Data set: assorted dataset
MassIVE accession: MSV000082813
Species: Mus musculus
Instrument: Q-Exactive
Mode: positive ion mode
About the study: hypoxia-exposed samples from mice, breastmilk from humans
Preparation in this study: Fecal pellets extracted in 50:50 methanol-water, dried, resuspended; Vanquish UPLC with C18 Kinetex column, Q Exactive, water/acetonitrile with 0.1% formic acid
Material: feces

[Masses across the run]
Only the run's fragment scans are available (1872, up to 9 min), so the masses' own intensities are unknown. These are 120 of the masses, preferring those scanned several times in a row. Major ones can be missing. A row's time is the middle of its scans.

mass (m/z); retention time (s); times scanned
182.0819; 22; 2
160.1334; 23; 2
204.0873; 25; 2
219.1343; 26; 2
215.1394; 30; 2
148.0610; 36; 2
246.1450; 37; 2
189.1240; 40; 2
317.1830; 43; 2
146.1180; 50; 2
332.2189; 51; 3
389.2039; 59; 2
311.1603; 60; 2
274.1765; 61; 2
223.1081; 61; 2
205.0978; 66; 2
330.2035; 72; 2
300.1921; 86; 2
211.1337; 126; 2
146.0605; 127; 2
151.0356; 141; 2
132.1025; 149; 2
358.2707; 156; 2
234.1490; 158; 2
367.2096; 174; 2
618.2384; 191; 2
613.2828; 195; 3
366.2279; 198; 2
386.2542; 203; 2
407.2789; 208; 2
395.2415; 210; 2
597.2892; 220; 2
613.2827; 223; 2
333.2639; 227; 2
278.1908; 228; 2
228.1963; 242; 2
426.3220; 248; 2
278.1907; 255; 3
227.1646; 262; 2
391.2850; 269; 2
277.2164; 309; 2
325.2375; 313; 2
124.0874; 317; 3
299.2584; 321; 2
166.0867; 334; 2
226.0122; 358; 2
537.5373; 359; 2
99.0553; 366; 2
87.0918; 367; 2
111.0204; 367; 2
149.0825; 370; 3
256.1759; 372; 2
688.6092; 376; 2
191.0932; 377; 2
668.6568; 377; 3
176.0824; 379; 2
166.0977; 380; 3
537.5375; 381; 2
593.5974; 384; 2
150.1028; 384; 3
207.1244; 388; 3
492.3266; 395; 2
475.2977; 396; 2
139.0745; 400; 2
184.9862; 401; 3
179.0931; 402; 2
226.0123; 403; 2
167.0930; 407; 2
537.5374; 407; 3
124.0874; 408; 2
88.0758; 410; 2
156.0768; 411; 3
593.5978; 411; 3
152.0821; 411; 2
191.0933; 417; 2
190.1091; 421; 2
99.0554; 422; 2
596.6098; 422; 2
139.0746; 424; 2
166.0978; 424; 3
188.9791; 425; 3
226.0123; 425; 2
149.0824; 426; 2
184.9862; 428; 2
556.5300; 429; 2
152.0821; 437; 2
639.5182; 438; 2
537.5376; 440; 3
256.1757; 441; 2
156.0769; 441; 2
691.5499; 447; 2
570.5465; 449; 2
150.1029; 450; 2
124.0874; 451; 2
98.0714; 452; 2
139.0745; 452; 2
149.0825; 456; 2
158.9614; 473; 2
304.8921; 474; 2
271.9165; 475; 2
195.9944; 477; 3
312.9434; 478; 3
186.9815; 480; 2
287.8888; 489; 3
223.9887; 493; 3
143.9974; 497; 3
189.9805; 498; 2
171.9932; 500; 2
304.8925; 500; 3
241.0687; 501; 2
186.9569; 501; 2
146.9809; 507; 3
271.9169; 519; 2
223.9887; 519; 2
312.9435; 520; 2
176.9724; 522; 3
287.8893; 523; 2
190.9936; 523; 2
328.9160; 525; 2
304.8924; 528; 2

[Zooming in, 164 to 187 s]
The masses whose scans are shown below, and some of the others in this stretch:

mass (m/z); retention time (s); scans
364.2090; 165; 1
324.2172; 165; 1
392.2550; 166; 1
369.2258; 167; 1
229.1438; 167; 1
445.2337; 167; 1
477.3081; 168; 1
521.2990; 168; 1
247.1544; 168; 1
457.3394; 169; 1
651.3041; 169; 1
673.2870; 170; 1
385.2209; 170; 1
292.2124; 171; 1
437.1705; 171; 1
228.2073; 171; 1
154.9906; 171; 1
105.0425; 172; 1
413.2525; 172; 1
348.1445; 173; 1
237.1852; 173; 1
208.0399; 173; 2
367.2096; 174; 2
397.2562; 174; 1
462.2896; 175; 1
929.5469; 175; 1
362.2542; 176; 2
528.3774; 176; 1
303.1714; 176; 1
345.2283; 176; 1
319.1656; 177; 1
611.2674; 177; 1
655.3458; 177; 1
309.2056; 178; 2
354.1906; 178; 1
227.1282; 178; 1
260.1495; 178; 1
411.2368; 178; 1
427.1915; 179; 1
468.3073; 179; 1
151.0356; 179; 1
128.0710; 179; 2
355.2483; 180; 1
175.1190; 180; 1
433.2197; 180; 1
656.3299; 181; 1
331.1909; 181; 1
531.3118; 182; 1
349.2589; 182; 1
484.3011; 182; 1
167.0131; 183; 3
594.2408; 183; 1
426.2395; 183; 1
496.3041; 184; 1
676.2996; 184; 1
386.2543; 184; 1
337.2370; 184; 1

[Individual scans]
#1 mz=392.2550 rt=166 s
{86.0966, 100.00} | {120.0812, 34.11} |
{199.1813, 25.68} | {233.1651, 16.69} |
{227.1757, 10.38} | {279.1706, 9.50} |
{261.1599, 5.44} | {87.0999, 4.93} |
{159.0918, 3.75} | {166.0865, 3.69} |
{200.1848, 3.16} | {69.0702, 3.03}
C21H34N3O4+; most likely C21H33N3O4 as [M+H]+. No structure assigned. Likely class: Polypeptides.
Possible structures for C21H33N3O4 [M+H]+ (probability): Leu-Leu-Phe, CC(C)CC(N)C(=O)NC(CC(C)C)C(=O)NC(Cc1ccccc1)C(=O)O, p=14% | Ile-Leu-Phe, CCC(C)C(N)C(=O)NC(CC(C)C)C(=O)NC(Cc1ccccc1)C(=O)O, p=5% | Ile-Ile-Phe, CCC(C)C(N)C(=O)NC(C(=O)NC(Cc1ccccc1)C(=O)O)C(C)CC, p=4% | Leu-Ile-Phe, CCC(C)C(NC(=O)C(N)CC(C)C)C(=O)NC(Cc1ccccc1)C(=O)O, p=3% | other, p=74%
Annotated peaks: m/z 279.1706 C15H23N2O3+ (loss of C6H11NO) | m/z 261.1599 C15H21N2O2+ (loss of C6H13NO2) | m/z 233.1651 C14H21N2O+ (loss of C7H13NO3) | m/z 227.1757 C12H23N2O2+ (loss of C9H11NO2) | m/z 199.1813 C11H23N2O+ (loss of C10H11NO3) | m/z 120.0812 C8H10N+ | m/z 86.0966 C5H12N+

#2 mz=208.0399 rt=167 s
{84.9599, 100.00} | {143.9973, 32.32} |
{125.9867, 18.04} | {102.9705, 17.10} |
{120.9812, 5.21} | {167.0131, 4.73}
Probably not a sample metabolite as such: calcium adduct ion, CaC7H10N3O2+.

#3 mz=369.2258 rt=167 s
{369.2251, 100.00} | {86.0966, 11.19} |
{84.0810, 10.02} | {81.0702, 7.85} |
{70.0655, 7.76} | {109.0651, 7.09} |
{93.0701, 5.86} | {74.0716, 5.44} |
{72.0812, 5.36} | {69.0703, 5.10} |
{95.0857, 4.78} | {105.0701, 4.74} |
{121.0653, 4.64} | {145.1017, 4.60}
Small ions: 145.1017 C11H13+, 121.0653 C8H9O+, 109.0651 C7H9O+, 105.0701 C8H9+, 95.0857 C7H11+, 93.0701 C7H9+, 86.0966 C5H12N+, 84.0810 C5H10N+, 81.0702 C6H9+, 74.0716 C2H8N3+, 72.0812 C4H10N+, 70.0655 C4H8N+, 69.0703 C5H9+. Often a marker: 86.0966 (leucine or isoleucine immonium), 84.0810 (lysine or pipecolate immonium), 70.0655 (proline immonium); isomers are possible. Formula candidates: C16H29N6O4+, score 0.48. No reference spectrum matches.

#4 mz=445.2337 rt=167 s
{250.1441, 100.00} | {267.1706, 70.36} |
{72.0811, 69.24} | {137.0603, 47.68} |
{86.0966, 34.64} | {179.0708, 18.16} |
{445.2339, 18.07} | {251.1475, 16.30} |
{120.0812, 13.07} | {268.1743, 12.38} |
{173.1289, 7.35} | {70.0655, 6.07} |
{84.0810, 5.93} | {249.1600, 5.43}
[M+H]+ of C24H32N2O6; best candidate, uncertain: JBIR-94, COc1cc(CCC(=O)NCCCCNC(=O)CCc2ccc(O)c(OC)c2)ccc1O. Likely class: Phenols.
Possible structures for C24H32N2O6 [M+H]+ (probability): JBIR-94, COc1cc(CCC(=O)NCCCCNC(=O)CCc2ccc(O)c(OC)c2)ccc1O, p=67% | other, p=33%
Annotated peaks: m/z 445.2339 C24H33N2O6+ precursor | m/z 267.1706 C14H23N2O3+ (loss of C10H10O3) | m/z 250.1441 C14H20NO3+ (loss of C10H13NO3) | m/z 249.1600 C14H21N2O2+ (loss of C10H12O4) | m/z 179.0708 C10H11O3+ | m/z 173.1289 C8H17N2O2+ | m/z 137.0603 C8H9O2+ | m/z 120.0812 C8H10N+ | m/z 86.0966 C5H12N+ | m/z 84.0810 C5H10N+ | m/z 72.0811 C4H10N+ | m/z 70.0655 C4H8N+

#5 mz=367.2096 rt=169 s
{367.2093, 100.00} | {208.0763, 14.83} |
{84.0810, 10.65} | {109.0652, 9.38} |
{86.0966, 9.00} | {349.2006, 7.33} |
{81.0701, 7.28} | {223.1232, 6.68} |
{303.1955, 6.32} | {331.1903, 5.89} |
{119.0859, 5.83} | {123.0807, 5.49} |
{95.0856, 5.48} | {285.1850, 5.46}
Losses from the precursor: H2O to 349.2006. Small ions: 123.0807 C8H11O+, 119.0859 C9H11+, 109.0652 C7H9O+, 95.0856 C7H11+, 86.0966 C5H12N+, 84.0810 C5H10N+, 81.0701 C6H9+. Often a marker: 86.0966 (leucine or isoleucine immonium), 84.0810 (lysine or pipecolate immonium); isomers are possible. No formula scored well. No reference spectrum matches.

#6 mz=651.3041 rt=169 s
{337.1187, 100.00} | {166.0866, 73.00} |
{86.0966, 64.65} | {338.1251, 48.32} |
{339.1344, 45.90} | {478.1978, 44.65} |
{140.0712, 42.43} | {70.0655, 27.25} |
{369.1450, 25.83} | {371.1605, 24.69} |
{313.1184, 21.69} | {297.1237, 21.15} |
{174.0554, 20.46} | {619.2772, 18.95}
C34H43N4O9+; most likely C34H42N4O9 as [M+H]+. No structure assigned.
Annotated peaks: m/z 619.2772 C33H39N4O8+ (loss of CH4O) | m/z 478.1978 C26H28N3O6+ (loss of C8H15NO3) | m/z 371.1605 C20H23N2O5+ | m/z 369.1450 C20H21N2O5+ | m/z 339.1344 C19H19N2O4+ | m/z 338.1251 C16H20NO7+ | m/z 337.1187 C19H17N2O4+ | m/z 313.1184 C17H17N2O4+ | m/z 297.1237 C17H17N2O3+ | m/z 174.0554 C10H8NO2+ | m/z 166.0866 C9H12NO2+ | m/z 140.0712 C7H10NO2+ | m/z 86.0966 C5H12N+ | m/z 70.0655 C4H8N+

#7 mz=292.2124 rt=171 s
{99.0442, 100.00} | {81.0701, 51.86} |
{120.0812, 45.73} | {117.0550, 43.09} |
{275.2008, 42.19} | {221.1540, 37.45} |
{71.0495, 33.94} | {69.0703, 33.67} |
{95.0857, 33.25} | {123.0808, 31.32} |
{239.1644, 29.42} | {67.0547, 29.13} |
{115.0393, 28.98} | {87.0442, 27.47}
The ion is C14H30NO5+. A better scan would help confirm this.
Annotated peaks: m/z 239.1644 C14H23O3+ (loss of 2 H2O + NH3) | m/z 221.1540 C14H21O2+ | m/z 123.0808 C8H11O+ | m/z 117.0550 C5H9O3+ (loss of C9H21NO2) | m/z 115.0393 C5H7O3+ | m/z 99.0442 C5H7O2+ | m/z 95.0857 C7H11+ | m/z 87.0442 C4H7O2+ | m/z 81.0701 C6H9+ | m/z 71.0495 C4H7O+ | m/z 69.0703 C5H9+ | m/z 67.0547 C5H7+

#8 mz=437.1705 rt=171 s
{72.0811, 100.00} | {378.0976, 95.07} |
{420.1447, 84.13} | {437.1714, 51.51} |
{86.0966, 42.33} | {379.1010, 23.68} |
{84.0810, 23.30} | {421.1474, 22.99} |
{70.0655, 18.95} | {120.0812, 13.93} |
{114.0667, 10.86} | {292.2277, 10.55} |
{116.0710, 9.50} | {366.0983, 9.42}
Tentative composition C24H25N2O6+.
Annotated peaks: m/z 437.1714 C24H25N2O6+ precursor | m/z 420.1447 C24H22NO6+ (loss of NH3) | m/z 378.0976 C21H16NO6+ (loss of C3H9N) | m/z 366.0983 C20H16NO6+ (loss of C4H9N) | m/z 120.0812 C8H10N+ | m/z 116.0710 C5H10NO2+ | m/z 86.0966 C5H12N+ | m/z 84.0810 C5H10N+ | m/z 72.0811 C4H10N+ | m/z 70.0655 C4H8N+

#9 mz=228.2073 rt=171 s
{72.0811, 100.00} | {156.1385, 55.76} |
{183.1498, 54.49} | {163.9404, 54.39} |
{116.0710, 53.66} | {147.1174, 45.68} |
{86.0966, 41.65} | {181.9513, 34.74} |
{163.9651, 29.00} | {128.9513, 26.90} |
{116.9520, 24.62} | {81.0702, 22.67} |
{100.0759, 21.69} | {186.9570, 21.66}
Tentative composition C12H26N3O+. This spectrum alone may not be enough to confirm it.

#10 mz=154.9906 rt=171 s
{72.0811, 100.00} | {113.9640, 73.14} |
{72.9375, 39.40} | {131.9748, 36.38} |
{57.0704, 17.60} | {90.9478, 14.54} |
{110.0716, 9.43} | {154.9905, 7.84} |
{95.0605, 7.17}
Probably not a sample metabolite as such: iron adduct ion, FeC4H7N2O+.

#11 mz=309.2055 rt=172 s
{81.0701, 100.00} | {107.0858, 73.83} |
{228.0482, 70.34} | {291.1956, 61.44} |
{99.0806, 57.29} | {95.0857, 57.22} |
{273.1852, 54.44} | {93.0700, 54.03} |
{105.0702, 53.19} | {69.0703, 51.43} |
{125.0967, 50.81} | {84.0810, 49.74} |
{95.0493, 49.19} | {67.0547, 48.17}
Losses from the precursor: H2O to 291.1956, 2 H2O to 273.1852. Small ions: 125.0967 C8H13O+, 107.0858 C8H11+, 105.0702 C8H9+, 99.0806 C6H11O+, 95.0857 C7H11+, 95.0493 C6H7O+, 93.0700 C7H9+, 84.0810 C5H10N+, 81.0701 C6H9+, 69.0703 C5H9+, 67.0547 C5H7+. Often a marker: 84.0810 (lysine or pipecolate immonium); isomers are possible. No formula scored well. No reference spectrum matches.

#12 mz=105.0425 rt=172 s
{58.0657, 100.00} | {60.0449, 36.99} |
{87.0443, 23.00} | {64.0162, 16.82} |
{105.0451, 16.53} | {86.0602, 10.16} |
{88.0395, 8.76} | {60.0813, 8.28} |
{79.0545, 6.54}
The ion is C4H6N2Na+. Another ion of the same compound would help confirm this. Much of the strong signal is not assigned to this ion.

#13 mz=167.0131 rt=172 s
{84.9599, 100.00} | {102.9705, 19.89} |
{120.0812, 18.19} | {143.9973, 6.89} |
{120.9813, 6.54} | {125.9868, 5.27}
Probably not a sample metabolite as such: calcium adduct ion, CaC5H7N2O2+.

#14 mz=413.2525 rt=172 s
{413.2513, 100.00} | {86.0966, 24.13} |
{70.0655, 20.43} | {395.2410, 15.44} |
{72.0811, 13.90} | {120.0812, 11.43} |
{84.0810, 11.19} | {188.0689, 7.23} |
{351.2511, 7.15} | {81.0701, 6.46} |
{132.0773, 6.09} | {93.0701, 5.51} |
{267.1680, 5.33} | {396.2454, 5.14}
Small ions: 120.0812 C8H10N+, 93.0701 C7H9+, 86.0966 C5H12N+, 84.0810 C5H10N+, 81.0701 C6H9+, 72.0811 C4H10N+, 70.0655 C4H8N+. Often a marker: 120.0812 (phenylalanine immonium), 86.0966 (leucine or isoleucine immonium), 84.0810 (lysine or pipecolate immonium); isomers are possible. No formula scored well. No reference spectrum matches.

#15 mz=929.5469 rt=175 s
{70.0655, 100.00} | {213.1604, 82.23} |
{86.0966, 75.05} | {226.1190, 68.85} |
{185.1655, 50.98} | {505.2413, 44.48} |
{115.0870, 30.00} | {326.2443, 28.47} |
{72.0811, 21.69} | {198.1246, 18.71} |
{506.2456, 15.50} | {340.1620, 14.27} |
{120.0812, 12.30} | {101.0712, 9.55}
Small ions: 120.0812 C8H10N+, 115.0870 C5H11N2O+, 101.0712 C4H9N2O+, 86.0966 C5H12N+, 72.0811 C4H10N+, 70.0655 C4H8N+. Often a marker: 86.0966 (leucine or isoleucine immonium), 70.0655 (proline immonium); isomers are possible. No formula scored well. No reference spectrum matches.

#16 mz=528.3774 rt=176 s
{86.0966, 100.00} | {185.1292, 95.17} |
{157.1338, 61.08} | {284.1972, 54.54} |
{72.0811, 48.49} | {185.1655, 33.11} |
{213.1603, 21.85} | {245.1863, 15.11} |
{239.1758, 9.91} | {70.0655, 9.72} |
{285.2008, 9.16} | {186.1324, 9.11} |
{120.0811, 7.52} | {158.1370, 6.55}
C26H50N5O6+; most likely C26H49N5O6 as [M+H]+. No structure assigned. Likely class: Carboxylic acids and derivatives.
Annotated peaks: m/z 284.1972 C14H26N3O3+ | m/z 245.1863 C12H25N2O3+ | m/z 239.1758 C13H23N2O2+ | m/z 213.1603 C11H21N2O2+ | m/z 185.1655 C10H21N2O+ | m/z 185.1292 C9H17N2O2+ | m/z 157.1338 C8H17N2O+ | m/z 120.0811 C8H10N+ | m/z 86.0966 C5H12N+ | m/z 72.0811 C4H10N+ | m/z 70.0655 C4H8N+

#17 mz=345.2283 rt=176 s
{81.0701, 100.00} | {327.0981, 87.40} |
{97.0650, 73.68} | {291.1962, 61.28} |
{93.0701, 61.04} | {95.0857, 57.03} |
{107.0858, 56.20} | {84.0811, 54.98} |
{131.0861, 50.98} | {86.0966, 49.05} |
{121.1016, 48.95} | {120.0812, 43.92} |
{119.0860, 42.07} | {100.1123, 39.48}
Losses from the precursor: 3 H2O to 291.1962. Small ions: 131.0861 C10H11+, 121.1016 C9H13+, 120.0812 C8H10N+, 119.0860 C9H11+, 107.0858 C8H11+, 100.1123 C6H14N+, 97.0650 C6H9O+, 95.0857 C7H11+, 93.0701 C7H9+, 86.0966 C5H12N+, 84.0811 C5H10N+, 81.0701 C6H9+. Often a marker: 120.0812 (phenylalanine immonium), 86.0966 (leucine or isoleucine immonium), 84.0811 (lysine or pipecolate immonium); isomers are possible. No formula scored well. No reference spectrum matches.

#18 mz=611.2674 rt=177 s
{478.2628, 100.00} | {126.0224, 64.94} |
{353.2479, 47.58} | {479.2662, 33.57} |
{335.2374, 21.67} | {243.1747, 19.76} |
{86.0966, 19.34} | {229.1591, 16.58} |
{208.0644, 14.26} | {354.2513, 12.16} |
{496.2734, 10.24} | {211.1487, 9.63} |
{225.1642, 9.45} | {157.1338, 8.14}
C26H47N2O10S2+; most likely C26H43NO10S2 as [M+NH4]+. No structure assigned. Likely class: Steroids and steroid derivatives.
Possible structures for C26H43NO10S2 [M+NH4]+ (probability): Taurocholenate sulfate, CC(C=CC(=O)NCCS(=O)(=O)O)C1CCC2C3C(O)CC4CC(OS(=O)(=O)O)CCC4(C)C3CC(O)C12C, p=10% | CC(CCC(=O)NCCS(=O)(=O)O)C1CCC2C3C(OS(=O)(=O)O)CC4CC(=O)CCC4(C)C3CC(O)C12C (in silico), p=7% | CC(CCC(=O)NCCS(=O)(=O)O)C1CCC2C3C(O)CC4CC(=O)CCC4(C)C3CC(OS(=O)(=O)O)C12C (in silico), p=4% | other, p=79%
Annotated peaks: m/z 243.1747 C17H23O+ | m/z 229.1591 C16H21O+ | m/z 225.1642 C17H21+ | m/z 211.1487 C16H19+ | m/z 208.0644 C7H14NO4S+ | m/z 157.1338 C8H17N2O+ | m/z 126.0224 C2H8NO3S+ | m/z 86.0966 C5H12N+

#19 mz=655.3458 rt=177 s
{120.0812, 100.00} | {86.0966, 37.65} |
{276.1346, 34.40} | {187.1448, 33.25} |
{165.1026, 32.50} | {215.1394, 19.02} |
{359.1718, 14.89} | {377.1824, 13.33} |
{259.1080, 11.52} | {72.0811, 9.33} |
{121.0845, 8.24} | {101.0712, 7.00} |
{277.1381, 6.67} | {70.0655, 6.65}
C33H47N6O8+; most likely C33H46N6O8 as [M+H]+. No structure assigned. Likely class: Carboxylic acids and derivatives.
Annotated peaks: m/z 377.1824 C18H25N4O5+ | m/z 276.1346 C14H18N3O3+ | m/z 259.1080 C14H15N2O3+ | m/z 215.1394 C10H19N2O3+ | m/z 187.1448 C9H19N2O2+ | m/z 165.1026 C9H13N2O+ | m/z 120.0812 C8H10N+ | m/z 101.0712 C4H9N2O+ | m/z 86.0966 C5H12N+ | m/z 72.0811 C4H10N+ | m/z 70.0655 C4H8N+

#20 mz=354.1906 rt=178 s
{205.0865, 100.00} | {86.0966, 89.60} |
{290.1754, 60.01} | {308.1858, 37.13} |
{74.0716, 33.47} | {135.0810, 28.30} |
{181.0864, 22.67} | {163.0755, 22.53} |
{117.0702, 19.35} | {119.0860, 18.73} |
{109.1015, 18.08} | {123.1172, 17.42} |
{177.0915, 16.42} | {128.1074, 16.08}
C18H28NO6+; most likely C18H27NO6 as [M+H]+. No structure assigned. Likely class: Carboxylic acids and derivatives.
Possible structures for C18H27NO6 [M+H]+ (probability): CCC(C)C(NC(=O)CC1CCC(=O)C1CC=CCC(=O)O)C(=O)O, p=48% | other, p=52%
Annotated peaks: m/z 308.1858 C17H26NO4+ (loss of CH2O2) | m/z 290.1754 C17H24NO3+ (loss of CH2O2 + H2O) | m/z 205.0865 C12H13O3+ (loss of C6H15NO3) | m/z 181.0864 C10H13O3+ (loss of C8H15NO3) | m/z 177.0915 C11H13O2+ (loss of C7H15NO4) | m/z 163.0755 C10H11O2+ (loss of C8H17NO4) | m/z 135.0810 C9H11O+ | m/z 128.1074 C7H14NO+ | m/z 123.1172 C9H15+ | m/z 119.0860 C9H11+ | m/z 117.0702 C9H9+ | m/z 109.1015 C8H13+ | m/z 86.0966 C5H12N+

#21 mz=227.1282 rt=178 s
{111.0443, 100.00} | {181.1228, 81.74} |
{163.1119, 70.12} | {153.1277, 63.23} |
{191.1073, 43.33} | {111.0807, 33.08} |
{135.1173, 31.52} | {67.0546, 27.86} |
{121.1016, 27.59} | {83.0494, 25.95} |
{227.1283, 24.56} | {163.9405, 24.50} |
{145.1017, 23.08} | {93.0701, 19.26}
The ion is C12H19O4+.
Annotated peaks: m/z 227.1283 C12H19O4+ precursor | m/z 191.1073 C12H15O2+ (loss of 2 H2O) | m/z 181.1228 C11H17O2+ (loss of CH2O2) | m/z 163.1119 C11H15O+ (loss of CH2O2 + H2O) | m/z 153.1277 C10H17O+ (loss of C2H2O3) | m/z 145.1017 C11H13+ | m/z 135.1173 C10H15+ (loss of C2H4O4) | m/z 121.1016 C9H13+ (loss of C3H6O4) | m/z 111.0807 C7H11O+ (loss of C5H8O3) | m/z 111.0443 C6H7O2+ (loss of C6H12O2) | m/z 93.0701 C7H9+ (loss of C5H10O4) | m/z 83.0494 C5H7O+ (loss of C7H12O3) | m/z 67.0546 C5H7+ (loss of C7H12O4)

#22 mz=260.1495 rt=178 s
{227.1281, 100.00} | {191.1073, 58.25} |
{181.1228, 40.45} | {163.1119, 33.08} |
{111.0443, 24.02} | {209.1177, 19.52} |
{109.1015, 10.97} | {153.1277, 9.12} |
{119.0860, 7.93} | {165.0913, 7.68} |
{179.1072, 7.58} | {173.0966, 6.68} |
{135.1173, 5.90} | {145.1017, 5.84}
Level 3: related to the [M+NH4]+ ion of 4-Oxododecanedioic acid, O=C(O)CCCCCCCC(=O)CCC(=O)O, with -H2 (-2.0157 Da). Likely C12H18O5, observed as [M+NH4]+. Treat the relationship as a lead only.
Annotated peaks: m/z 181.1228 C11H17O2+ (loss of CH5NO3) | m/z 179.1072 C11H15O2+ | m/z 163.1119 C11H15O+ | m/z 153.1277 C10H17O+ (loss of C2H5NO4) | m/z 145.1017 C11H13+ | m/z 135.1173 C10H15+ (loss of C2H7NO5) | m/z 119.0860 C9H11+ | m/z 111.0443 C6H7O2+ (loss of C6H15NO3) | m/z 109.1015 C8H13+ (loss of C4H9NO5)

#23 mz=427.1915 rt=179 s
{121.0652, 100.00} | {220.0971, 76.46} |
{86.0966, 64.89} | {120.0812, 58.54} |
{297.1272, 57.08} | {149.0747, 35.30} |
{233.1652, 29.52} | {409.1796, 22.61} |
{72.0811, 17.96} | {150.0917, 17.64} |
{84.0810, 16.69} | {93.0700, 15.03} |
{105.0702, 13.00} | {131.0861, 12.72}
Small ions: 150.0917 C9H12NO+, 131.0861 C10H11+, 121.0652 C8H9O+, 120.0812 C8H10N+, 105.0702 C8H9+, 93.0700 C7H9+, 86.0966 C5H12N+, 84.0810 C5H10N+, 72.0811 C4H10N+. Often a marker: 120.0812 (phenylalanine immonium), 86.0966 (leucine or isoleucine immonium), 84.0810 (lysine or pipecolate immonium); isomers are possible. Formula candidates: C20H31N2O6S+, score 0.16. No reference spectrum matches.

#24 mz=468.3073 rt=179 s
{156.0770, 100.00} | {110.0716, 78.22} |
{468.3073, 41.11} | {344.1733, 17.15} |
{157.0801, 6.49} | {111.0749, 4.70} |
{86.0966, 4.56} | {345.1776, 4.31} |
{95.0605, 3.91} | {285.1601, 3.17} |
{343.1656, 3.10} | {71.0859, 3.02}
C24H42N3O6+; most likely C24H41N3O6 as [M+H]+. No structure assigned. Likely class: Carboxylic acids and derivatives.
Annotated peaks: m/z 468.3073 C24H42N3O6+ precursor | m/z 156.0770 C6H10N3O2+ | m/z 110.0716 C5H8N3+ | m/z 86.0966 C5H12N+

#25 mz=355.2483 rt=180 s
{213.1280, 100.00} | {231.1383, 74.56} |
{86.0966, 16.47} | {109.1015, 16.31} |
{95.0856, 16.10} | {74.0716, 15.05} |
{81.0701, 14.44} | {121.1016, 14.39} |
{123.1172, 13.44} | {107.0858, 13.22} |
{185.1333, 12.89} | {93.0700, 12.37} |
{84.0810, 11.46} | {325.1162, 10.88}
Small ions: 123.1172 C9H15+, 121.1016 C9H13+, 109.1015 C8H13+, 107.0858 C8H11+, 95.0856 C7H11+, 93.0700 C7H9+, 86.0966 C5H12N+, 84.0810 C5H10N+, 81.0701 C6H9+, 74.0716 C2H8N3+. Often a marker: 86.0966 (leucine or isoleucine immonium); isomers are possible. No formula scored well. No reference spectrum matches.

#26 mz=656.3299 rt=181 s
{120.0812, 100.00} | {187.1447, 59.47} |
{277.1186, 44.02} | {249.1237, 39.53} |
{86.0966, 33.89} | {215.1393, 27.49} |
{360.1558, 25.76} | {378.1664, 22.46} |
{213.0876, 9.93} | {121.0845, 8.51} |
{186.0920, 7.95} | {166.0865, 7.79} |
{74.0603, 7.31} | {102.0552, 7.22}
C33H46N5O9+; most likely C33H45N5O9 as [M+H]+. No structure assigned. Likely class: Carboxylic acids and derivatives.
Possible structures for C33H45N5O9 [M+H]+ (probability): CCC(C)C(NC(=O)C(NC(=O)C(CCC(=O)O)NC(=O)C(N)Cc1ccccc1)C(C)O)C(=O)NC(Cc1ccccc1)C(=O)O (in silico), p=7% | CC(C)CC(NC(=O)C(NC(=O)C(CCC(=O)O)NC(=O)C(N)Cc1ccccc1)C(C)O)C(=O)NC(Cc1ccccc1)C(=O)O (in silico), p=6% | other, p=87%
Annotated peaks: m/z 378.1664 C18H24N3O6+ | m/z 360.1558 C18H22N3O5+ | m/z 277.1186 C14H17N2O4+ | m/z 249.1237 C13H17N2O3+ | m/z 215.1393 C10H19N2O3+ | m/z 213.0876 C9H13N2O4+ | m/z 187.1447 C9H19N2O2+ | m/z 186.0920 C12H12NO+ | m/z 166.0865 C9H12NO2+ | m/z 120.0812 C8H10N+ | m/z 102.0552 C4H8NO2+ | m/z 86.0966 C5H12N+ | m/z 74.0603 C3H8NO+

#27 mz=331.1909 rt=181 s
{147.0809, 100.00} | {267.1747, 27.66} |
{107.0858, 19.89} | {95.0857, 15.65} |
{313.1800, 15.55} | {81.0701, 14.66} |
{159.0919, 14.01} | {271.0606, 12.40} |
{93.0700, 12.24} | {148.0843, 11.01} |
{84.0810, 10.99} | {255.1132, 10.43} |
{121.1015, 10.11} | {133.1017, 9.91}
Precursor ion composition C20H27O4+; no structure assigned.
Annotated peaks: m/z 313.1800 C20H25O3+ (loss of H2O) | m/z 267.1747 C19H23O+ (loss of CH2O2 + H2O) | m/z 147.0809 C10H11O+ (loss of C10H16O3) | m/z 133.1017 C10H13+ (loss of C10H14O4) | m/z 121.1015 C9H13+ | m/z 107.0858 C8H11+ | m/z 95.0857 C7H11+ | m/z 93.0700 C7H9+ | m/z 81.0701 C6H9+

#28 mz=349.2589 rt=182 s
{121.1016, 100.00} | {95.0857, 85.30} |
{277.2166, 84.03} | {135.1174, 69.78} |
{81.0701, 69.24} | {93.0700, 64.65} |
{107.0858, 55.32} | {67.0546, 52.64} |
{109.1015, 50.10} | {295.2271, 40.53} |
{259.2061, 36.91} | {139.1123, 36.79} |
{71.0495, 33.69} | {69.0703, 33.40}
Losses from the precursor: 3 H2O to 295.2271. Small ions: 139.1123 C9H15O+, 135.1174 C10H15+, 121.1016 C9H13+, 109.1015 C8H13+, 107.0858 C8H11+, 95.0857 C7H11+, 93.0700 C7H9+, 81.0701 C6H9+, 71.0495 C4H7O+, 69.0703 C5H9+, 67.0546 C5H7+. No formula scored well. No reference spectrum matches.

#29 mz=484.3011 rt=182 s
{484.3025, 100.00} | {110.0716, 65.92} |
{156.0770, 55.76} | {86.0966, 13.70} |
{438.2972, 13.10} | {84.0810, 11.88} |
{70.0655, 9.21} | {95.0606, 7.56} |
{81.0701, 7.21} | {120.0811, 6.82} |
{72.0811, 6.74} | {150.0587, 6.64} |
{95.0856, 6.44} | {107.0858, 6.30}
Tentative composition C24H42N3O7+. A better scan would help confirm this.
Annotated peaks: m/z 484.3025 C24H42N3O7+ precursor | m/z 438.2972 C23H40N3O5+ (loss of CH2O2) | m/z 156.0770 C6H10N3O2+ | m/z 120.0811 C8H10N+ | m/z 110.0716 C5H8N3+ | m/z 107.0858 C8H11+ | m/z 95.0856 C7H11+ | m/z 95.0606 C5H7N2+ | m/z 86.0966 C5H12N+ | m/z 84.0810 C5H10N+ | m/z 81.0701 C6H9+ | m/z 72.0811 C4H10N+ | m/z 70.0655 C4H8N+

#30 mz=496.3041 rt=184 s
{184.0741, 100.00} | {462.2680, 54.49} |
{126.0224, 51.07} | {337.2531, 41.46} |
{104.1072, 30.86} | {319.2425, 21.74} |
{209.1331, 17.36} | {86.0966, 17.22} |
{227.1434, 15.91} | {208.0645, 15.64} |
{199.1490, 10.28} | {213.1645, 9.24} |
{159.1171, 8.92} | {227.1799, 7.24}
C23H47NO8P+; most likely C23H46NO8P as [M+H]+. No structure assigned. Likely class: Glycerophospholipids.
Annotated peaks: m/z 227.1799 C17H23+ | m/z 227.1434 C16H19O+ | m/z 213.1645 C16H21+ | m/z 209.1331 C16H17+ | m/z 199.1490 C15H19+ | m/z 184.0741 C5H15NO4P+ | m/z 159.1171 C12H15+ | m/z 104.1072 C5H14NO+ | m/z 86.0966 C5H12N+

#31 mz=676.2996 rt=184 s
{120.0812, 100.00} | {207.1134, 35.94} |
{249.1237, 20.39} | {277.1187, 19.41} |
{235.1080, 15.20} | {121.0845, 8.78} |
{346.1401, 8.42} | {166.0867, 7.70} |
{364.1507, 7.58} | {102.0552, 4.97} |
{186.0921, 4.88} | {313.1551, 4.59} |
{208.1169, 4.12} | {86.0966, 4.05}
C35H42N5O9+; most likely C35H41N5O9 as [M+H]+. No structure assigned. Likely class: Carboxylic acids and derivatives.
Possible structures for C35H41N5O9 [M+H]+ (probability): NC(Cc1ccccc1)C(=O)NC(CCC(=O)O)C(=O)NC(CO)C(=O)NC(Cc1ccccc1)C(=O)NC(Cc1ccccc1)C(=O)O (in silico), p=19% | NC(CO)C(=O)NC(Cc1ccccc1)C(=O)NC(CCC(=O)O)C(=O)NC(Cc1ccccc1)C(=O)NC(Cc1ccccc1)C(=O)O (in silico), p=3% | other, p=78%
Annotated peaks: m/z 364.1507 C17H22N3O6+ | m/z 346.1401 C17H20N3O5+ | m/z 313.1551 C18H21N2O3+ | m/z 277.1187 C14H17N2O4+ | m/z 249.1237 C13H17N2O3+ | m/z 235.1080 C12H15N2O3+ | m/z 207.1134 C11H15N2O2+ | m/z 186.0921 C12H12NO+ | m/z 166.0867 C9H12NO2+ | m/z 120.0812 C8H10N+ | m/z 102.0552 C4H8NO2+ | m/z 86.0966 C5H12N+

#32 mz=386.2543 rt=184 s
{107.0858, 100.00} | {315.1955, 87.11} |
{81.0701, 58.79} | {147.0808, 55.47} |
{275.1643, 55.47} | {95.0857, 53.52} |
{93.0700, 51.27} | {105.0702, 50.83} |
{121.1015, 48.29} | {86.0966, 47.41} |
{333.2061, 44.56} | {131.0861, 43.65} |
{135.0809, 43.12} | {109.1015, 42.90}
The ion is C20H36NO6+.
Annotated peaks: m/z 333.2061 C20H29O4+ (loss of 2 H2O + NH3) | m/z 315.1955 C20H27O3+ | m/z 275.1643 C17H23O3+ | m/z 147.0808 C10H11O+ | m/z 135.0809 C9H11O+ | m/z 131.0861 C10H11+ | m/z 121.1015 C9H13+ | m/z 109.1015 C8H13+ | m/z 107.0858 C8H11+ | m/z 105.0702 C8H9+ | m/z 95.0857 C7H11+ | m/z 93.0700 C7H9+ | m/z 81.0701 C6H9+

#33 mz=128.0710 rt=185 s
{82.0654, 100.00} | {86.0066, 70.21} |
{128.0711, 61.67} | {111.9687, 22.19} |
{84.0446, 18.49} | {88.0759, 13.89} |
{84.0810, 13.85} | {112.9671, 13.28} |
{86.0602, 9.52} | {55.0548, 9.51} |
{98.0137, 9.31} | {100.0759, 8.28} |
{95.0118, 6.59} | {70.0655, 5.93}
The ion is C6H10NO2+.
Possible structures for C6H11NO3 [M+H-H2O]+ (probability): Allysine, NC(CCCC=O)C(=O)O, p=7% | 5-oxo-norleucine, CC(=O)CCC(N)C(=O)O, p=4% | 4-amino-5-oxohexanoic acid, CC(=O)C(N)CCC(=O)O, p=4% | other, p=85%
Annotated peaks: m/z 128.0711 C6H10NO2+ precursor | m/z 100.0759 C5H10NO+ (loss of CO) | m/z 86.0602 C4H8NO+ (loss of C2H2O) | m/z 84.0810 C5H10N+ (loss of CO2) | m/z 84.0446 C4H6NO+ (loss of C2H4O) | m/z 82.0654 C5H8N+ (loss of CH2O2) | m/z 70.0655 C4H8N+ (loss of C2H2O2) | m/z 55.0548 C4H7+ (loss of C2H3NO2)

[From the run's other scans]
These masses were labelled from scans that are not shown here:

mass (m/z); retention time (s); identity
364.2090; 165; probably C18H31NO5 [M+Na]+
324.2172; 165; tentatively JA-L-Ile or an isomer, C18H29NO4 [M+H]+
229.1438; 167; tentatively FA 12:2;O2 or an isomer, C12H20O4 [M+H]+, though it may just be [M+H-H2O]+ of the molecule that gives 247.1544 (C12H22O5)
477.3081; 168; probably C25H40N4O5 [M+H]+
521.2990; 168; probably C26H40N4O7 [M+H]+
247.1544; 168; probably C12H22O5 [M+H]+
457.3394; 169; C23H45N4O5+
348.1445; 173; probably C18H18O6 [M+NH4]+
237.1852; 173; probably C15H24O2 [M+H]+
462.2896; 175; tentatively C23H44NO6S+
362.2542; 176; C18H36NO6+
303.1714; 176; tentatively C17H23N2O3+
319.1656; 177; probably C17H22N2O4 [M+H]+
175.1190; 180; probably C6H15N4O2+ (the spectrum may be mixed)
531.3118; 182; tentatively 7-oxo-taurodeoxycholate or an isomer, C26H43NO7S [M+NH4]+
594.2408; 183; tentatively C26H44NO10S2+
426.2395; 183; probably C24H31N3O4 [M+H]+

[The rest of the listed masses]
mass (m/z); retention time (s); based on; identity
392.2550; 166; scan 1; probably C21H33N3O4 [M+H]+
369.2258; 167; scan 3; unknown
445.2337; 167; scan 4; tentatively JBIR-94, C24H32N2O6 [M+H]+
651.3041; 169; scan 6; probably C34H42N4O9 [M+H]+
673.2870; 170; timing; probably [M+Na]+ of the molecule that gives 651.3041 (C34H42N4O9)
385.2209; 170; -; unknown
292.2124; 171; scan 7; probably C14H30NO5+
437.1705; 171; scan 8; tentatively C24H25N2O6+
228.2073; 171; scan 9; tentatively C12H26N3O+
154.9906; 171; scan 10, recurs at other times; probably an iron adduct ion (perhaps background, or a peak's tail)
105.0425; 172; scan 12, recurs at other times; probably C4H6N2Na+ (the spectrum may be mixed) (perhaps background, or a peak's tail)
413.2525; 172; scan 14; unknown
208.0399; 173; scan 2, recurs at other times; probably a calcium adduct ion (perhaps background, or a peak's tail)
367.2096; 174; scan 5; unknown
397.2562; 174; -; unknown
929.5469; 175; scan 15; unknown
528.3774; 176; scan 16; probably C26H49N5O6 [M+H]+
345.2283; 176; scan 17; unknown
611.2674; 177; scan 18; probably C26H43NO10S2 [M+NH4]+
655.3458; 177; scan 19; probably C33H46N6O8 [M+H]+
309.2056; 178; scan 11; unknown
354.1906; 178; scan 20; probably C18H27NO6 [M+H]+
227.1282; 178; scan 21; C12H19O4+
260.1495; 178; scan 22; probably C12H18O5 [M+NH4]+
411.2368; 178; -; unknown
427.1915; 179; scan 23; unknown
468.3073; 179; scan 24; probably C24H41N3O6 [M+H]+
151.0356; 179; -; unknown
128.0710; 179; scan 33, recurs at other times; C6H10NO2+ (perhaps background, or a peak's tail)
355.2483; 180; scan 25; unknown
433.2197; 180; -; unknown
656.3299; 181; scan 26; probably C33H45N5O9 [M+H]+
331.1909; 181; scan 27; C20H27O4+
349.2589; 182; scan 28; unknown
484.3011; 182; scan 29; tentatively C24H42N3O7+
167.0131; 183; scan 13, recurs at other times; probably a calcium adduct ion (perhaps background, or a peak's tail)
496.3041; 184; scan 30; probably C23H46NO8P [M+H]+
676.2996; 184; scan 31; probably C35H41N5O9 [M+H]+
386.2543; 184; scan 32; C20H36NO6+
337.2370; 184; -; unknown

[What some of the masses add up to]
- At 169 s, 2 masses probably come from one molecule, C34H42N4O9: 651.3041 [M+H]+ and 673.2870 [M+Na]+.